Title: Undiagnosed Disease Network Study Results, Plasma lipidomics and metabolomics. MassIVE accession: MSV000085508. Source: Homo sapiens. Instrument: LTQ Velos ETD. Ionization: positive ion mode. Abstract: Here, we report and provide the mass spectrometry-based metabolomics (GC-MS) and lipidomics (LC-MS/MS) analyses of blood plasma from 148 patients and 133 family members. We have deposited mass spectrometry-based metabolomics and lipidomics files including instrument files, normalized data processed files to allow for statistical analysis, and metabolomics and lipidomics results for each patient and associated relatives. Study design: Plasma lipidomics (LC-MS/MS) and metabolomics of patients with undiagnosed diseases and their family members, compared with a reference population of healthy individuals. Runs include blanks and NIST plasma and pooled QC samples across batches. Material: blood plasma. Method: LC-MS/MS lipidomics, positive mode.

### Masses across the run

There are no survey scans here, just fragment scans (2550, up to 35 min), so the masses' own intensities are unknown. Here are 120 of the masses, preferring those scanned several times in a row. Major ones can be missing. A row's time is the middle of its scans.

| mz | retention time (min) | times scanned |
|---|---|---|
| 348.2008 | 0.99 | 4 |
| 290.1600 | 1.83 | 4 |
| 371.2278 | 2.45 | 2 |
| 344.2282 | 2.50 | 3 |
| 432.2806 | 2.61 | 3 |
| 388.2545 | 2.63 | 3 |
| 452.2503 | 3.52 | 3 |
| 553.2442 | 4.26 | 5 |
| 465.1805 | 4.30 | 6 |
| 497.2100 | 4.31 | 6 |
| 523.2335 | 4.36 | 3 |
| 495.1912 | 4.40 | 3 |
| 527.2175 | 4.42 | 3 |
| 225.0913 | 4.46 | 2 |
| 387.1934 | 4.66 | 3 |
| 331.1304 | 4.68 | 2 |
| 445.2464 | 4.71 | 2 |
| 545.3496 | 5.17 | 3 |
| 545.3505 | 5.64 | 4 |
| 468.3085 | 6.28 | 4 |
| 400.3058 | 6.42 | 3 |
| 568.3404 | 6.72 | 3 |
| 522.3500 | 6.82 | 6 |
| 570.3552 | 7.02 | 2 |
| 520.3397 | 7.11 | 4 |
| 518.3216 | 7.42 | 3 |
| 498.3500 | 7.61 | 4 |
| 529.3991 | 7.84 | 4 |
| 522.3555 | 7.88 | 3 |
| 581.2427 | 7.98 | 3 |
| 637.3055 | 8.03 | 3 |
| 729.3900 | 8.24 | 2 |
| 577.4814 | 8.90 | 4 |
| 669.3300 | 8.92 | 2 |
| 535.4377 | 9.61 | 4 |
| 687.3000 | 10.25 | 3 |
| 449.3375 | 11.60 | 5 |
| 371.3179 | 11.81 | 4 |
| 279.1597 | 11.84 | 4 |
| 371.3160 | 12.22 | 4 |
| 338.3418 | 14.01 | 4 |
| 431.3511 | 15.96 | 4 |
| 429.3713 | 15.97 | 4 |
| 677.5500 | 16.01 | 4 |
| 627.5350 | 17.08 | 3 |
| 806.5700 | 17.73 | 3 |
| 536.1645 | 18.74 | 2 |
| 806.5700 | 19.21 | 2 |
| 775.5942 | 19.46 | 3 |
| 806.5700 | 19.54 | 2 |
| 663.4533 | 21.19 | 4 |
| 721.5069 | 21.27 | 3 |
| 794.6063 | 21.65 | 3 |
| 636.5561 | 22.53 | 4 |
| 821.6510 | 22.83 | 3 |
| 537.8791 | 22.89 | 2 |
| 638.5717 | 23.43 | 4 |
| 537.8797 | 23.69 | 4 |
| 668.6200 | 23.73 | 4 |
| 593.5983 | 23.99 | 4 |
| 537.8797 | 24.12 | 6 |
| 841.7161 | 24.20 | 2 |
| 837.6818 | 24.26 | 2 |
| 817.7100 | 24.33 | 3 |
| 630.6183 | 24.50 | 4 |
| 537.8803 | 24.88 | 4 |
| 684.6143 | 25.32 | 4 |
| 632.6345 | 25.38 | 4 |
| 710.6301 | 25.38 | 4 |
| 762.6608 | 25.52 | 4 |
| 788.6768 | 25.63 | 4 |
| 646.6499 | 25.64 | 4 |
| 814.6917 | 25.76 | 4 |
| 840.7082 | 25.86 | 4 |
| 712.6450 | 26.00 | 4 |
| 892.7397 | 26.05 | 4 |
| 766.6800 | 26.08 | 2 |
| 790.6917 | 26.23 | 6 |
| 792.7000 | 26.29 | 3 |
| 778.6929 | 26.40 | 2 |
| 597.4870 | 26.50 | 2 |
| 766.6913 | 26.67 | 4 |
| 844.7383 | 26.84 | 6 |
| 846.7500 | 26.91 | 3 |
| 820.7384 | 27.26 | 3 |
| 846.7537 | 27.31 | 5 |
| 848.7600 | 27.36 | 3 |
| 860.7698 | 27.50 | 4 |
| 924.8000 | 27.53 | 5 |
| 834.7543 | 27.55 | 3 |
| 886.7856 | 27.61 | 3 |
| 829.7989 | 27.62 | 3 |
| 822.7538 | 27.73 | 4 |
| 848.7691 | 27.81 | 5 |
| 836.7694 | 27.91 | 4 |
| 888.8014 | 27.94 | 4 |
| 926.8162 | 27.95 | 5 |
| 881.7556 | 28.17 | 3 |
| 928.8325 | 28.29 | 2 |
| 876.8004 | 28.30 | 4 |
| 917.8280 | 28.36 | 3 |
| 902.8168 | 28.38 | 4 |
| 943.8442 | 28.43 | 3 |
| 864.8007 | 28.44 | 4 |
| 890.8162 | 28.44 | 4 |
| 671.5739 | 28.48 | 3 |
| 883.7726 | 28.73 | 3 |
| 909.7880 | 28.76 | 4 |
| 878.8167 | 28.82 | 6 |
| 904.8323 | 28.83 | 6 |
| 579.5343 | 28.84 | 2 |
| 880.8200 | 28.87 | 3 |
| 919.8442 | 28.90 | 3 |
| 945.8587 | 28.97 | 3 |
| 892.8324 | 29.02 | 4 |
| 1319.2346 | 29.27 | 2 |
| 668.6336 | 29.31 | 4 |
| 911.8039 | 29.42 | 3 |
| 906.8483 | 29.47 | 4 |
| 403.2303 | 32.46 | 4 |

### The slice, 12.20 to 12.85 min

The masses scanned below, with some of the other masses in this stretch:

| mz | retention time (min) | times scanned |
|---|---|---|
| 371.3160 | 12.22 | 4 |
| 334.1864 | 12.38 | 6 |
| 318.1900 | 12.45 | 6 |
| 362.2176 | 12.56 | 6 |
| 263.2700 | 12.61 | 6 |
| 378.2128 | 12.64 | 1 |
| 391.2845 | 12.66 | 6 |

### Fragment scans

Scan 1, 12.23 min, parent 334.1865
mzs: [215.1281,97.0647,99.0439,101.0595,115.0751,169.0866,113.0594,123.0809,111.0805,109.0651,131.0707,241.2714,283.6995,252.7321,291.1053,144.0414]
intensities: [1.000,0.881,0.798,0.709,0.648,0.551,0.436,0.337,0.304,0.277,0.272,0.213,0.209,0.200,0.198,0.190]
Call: Ion formula probably C15H28NO7+. This spectrum alone may not be enough to confirm it.

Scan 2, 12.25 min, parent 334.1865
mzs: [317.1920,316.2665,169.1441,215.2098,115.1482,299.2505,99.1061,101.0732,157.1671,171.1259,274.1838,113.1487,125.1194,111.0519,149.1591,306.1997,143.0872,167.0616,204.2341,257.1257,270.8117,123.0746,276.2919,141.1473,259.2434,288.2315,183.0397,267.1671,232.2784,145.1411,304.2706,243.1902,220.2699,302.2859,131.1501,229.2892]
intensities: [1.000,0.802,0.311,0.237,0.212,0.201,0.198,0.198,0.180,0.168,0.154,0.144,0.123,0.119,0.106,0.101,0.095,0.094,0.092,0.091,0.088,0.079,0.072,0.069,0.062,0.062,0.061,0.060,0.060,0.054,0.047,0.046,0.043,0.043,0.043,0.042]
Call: Low-mass fragments fit 169.1441 C8H17N4+, 115.1482 C8H19+. Formula: undetermined. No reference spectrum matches.

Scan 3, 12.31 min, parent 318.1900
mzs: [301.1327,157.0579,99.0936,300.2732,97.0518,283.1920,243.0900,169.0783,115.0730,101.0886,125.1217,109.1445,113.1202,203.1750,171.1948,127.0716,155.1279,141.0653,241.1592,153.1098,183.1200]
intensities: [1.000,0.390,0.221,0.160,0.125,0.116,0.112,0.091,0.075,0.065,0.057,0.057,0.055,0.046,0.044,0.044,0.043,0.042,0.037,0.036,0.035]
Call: Ion formula C15H28NO6+; adduct and structure open. This scan alone may not settle the call. Some main peaks are unassigned, so the spectrum may be mixed.

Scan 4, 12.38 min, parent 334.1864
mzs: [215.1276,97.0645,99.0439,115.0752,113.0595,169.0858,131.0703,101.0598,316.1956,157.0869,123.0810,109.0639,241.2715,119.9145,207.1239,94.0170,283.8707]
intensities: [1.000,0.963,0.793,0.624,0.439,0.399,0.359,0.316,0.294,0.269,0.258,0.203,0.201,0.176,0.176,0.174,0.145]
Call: Ion formula probably C15H28NO7+. This spectrum alone may not be enough to confirm it.

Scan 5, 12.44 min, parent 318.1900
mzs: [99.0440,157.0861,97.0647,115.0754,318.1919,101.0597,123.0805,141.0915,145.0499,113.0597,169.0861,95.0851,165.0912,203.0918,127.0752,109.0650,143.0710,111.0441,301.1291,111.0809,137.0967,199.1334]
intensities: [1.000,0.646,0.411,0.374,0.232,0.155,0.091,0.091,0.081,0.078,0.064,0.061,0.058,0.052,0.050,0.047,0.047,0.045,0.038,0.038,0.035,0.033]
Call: C15H28NO6+; most likely C15H24O6 as [M+NH4]+. No structure assigned.

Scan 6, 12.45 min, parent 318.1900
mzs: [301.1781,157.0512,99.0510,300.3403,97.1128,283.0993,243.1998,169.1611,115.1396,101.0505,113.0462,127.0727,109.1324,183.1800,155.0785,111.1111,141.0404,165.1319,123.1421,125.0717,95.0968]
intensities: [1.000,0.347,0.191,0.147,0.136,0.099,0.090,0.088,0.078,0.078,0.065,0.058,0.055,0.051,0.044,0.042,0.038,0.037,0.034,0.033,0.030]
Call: Ion formula C15H28NO6+; adduct and structure open. This scan alone may not settle the call. Some main peaks are unassigned, so the spectrum may be mixed.

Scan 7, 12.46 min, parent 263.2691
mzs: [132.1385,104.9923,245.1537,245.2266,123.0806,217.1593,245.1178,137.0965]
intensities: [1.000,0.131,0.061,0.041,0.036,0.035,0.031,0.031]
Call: Ion formula probably C14H35N2O2+.

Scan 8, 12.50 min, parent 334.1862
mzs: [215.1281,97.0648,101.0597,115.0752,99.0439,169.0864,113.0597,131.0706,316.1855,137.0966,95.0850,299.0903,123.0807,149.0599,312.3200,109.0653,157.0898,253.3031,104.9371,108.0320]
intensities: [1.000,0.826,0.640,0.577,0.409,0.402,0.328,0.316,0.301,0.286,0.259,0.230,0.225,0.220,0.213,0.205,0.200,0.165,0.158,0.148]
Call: Ion formula probably C15H28NO7+. This spectrum alone may not be enough to confirm it.

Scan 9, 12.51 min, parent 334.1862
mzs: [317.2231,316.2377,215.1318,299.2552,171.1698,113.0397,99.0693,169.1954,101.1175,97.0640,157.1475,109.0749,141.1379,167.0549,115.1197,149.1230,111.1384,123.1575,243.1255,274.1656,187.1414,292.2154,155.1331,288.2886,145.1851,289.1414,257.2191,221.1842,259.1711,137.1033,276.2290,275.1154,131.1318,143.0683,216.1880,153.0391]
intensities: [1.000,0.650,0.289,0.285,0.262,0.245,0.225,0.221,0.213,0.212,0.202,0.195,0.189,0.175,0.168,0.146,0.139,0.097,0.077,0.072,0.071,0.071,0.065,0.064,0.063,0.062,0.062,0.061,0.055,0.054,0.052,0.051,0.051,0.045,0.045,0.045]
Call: Low-mass fragments fit 141.1379 C8H17N2+. Formula: undetermined. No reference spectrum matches.

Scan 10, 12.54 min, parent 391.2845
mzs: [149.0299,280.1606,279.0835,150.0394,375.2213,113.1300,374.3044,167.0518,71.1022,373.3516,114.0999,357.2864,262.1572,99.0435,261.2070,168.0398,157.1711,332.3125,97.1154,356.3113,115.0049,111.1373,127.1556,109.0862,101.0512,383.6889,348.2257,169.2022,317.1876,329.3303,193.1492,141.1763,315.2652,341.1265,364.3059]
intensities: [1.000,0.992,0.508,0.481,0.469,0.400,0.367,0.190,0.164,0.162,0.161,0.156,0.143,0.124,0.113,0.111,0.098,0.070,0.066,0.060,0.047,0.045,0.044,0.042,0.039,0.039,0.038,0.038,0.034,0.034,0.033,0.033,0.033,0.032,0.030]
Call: Ion formula probably C24H39O4+. This scan alone may not settle the call. Some main peaks are unassigned, so the spectrum may be mixed.

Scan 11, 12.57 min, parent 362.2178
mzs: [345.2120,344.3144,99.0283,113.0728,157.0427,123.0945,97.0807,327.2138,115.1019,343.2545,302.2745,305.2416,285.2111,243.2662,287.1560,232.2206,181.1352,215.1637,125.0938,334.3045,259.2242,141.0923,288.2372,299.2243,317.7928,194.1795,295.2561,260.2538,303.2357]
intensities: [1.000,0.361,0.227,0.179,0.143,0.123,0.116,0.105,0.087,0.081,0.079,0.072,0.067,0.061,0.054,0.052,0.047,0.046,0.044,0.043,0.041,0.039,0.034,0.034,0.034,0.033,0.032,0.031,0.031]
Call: Ion formula C17H32NO7+; adduct and structure open. This scan alone may not settle the call.

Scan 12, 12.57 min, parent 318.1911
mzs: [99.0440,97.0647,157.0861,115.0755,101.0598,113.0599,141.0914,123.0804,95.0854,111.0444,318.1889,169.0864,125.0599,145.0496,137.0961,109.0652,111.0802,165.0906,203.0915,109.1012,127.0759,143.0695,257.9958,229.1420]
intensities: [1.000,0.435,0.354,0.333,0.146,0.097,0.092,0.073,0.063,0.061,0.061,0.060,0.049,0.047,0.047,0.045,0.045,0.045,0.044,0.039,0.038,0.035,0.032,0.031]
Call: C15H28NO6+; most likely C15H24O6 as [M+NH4]+. No structure assigned.
Possible structures for C15H24O6 [M+NH4]+ (probability): CC=COC1C(C2COC(C)(C)O2)OC2OC(C)(C)OC21: 0.11; something else: 0.89

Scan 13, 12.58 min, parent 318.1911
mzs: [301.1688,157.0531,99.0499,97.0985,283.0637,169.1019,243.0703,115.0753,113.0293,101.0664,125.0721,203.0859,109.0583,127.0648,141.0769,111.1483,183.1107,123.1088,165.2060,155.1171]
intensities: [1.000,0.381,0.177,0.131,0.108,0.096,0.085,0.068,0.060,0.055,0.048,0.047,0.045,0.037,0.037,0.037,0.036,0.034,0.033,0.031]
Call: Ion formula C15H28NO6+; adduct and structure open. This scan alone may not settle the call.

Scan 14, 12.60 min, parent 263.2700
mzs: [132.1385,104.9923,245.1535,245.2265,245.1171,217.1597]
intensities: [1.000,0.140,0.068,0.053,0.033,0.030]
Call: Ion formula probably C14H35N2O2+.

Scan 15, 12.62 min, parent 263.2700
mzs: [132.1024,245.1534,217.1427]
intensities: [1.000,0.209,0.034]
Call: Ion formula probably C14H35N2O2+. This scan alone may not settle the call.

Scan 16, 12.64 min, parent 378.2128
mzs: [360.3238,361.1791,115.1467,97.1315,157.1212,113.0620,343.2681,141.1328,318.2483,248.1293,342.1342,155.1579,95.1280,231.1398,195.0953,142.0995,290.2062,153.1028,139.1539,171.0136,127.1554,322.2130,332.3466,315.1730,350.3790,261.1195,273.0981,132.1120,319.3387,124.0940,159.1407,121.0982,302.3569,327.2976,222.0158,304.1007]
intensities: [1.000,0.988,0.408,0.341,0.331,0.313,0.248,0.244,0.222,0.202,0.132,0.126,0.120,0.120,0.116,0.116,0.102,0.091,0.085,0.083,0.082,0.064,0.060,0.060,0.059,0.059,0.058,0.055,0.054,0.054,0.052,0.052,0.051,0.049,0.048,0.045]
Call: Ion formula probably C17H32NO8+. This scan alone may not settle the call.

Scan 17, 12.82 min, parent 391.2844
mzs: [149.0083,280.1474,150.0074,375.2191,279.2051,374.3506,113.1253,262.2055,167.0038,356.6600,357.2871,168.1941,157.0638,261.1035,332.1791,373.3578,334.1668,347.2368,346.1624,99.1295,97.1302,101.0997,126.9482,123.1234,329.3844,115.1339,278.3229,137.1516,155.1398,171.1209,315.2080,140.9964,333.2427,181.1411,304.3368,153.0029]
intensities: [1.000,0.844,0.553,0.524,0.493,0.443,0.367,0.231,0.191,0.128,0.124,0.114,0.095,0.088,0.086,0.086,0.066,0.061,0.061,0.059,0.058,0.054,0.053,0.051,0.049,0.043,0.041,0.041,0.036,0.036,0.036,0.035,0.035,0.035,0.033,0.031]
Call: Ion formula probably C24H39O4+. This scan alone may not settle the call. Some main peaks are unassigned, so the spectrum may be mixed.

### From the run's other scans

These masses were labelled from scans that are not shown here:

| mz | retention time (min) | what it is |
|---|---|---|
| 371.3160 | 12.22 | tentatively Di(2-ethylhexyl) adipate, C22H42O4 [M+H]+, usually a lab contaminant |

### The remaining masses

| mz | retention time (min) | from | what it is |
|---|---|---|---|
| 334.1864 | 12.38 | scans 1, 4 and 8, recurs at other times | tentatively C15H28NO7+ (perhaps background, or a peak's tail) |
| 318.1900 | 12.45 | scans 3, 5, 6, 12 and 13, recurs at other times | probably C15H24O6 [M+NH4]+ (perhaps background, or a peak's tail) |
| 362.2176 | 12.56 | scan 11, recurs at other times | probably C17H32NO7+ (perhaps background, or a peak's tail) |
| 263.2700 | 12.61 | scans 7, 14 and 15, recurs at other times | tentatively C14H35N2O2+ (perhaps background, or a peak's tail) |
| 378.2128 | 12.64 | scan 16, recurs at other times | tentatively C17H32NO8+ (perhaps background, or a peak's tail) |
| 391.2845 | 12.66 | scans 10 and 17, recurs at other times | tentatively C24H39O4+ (the spectrum may be mixed) (perhaps background, or a peak's tail) |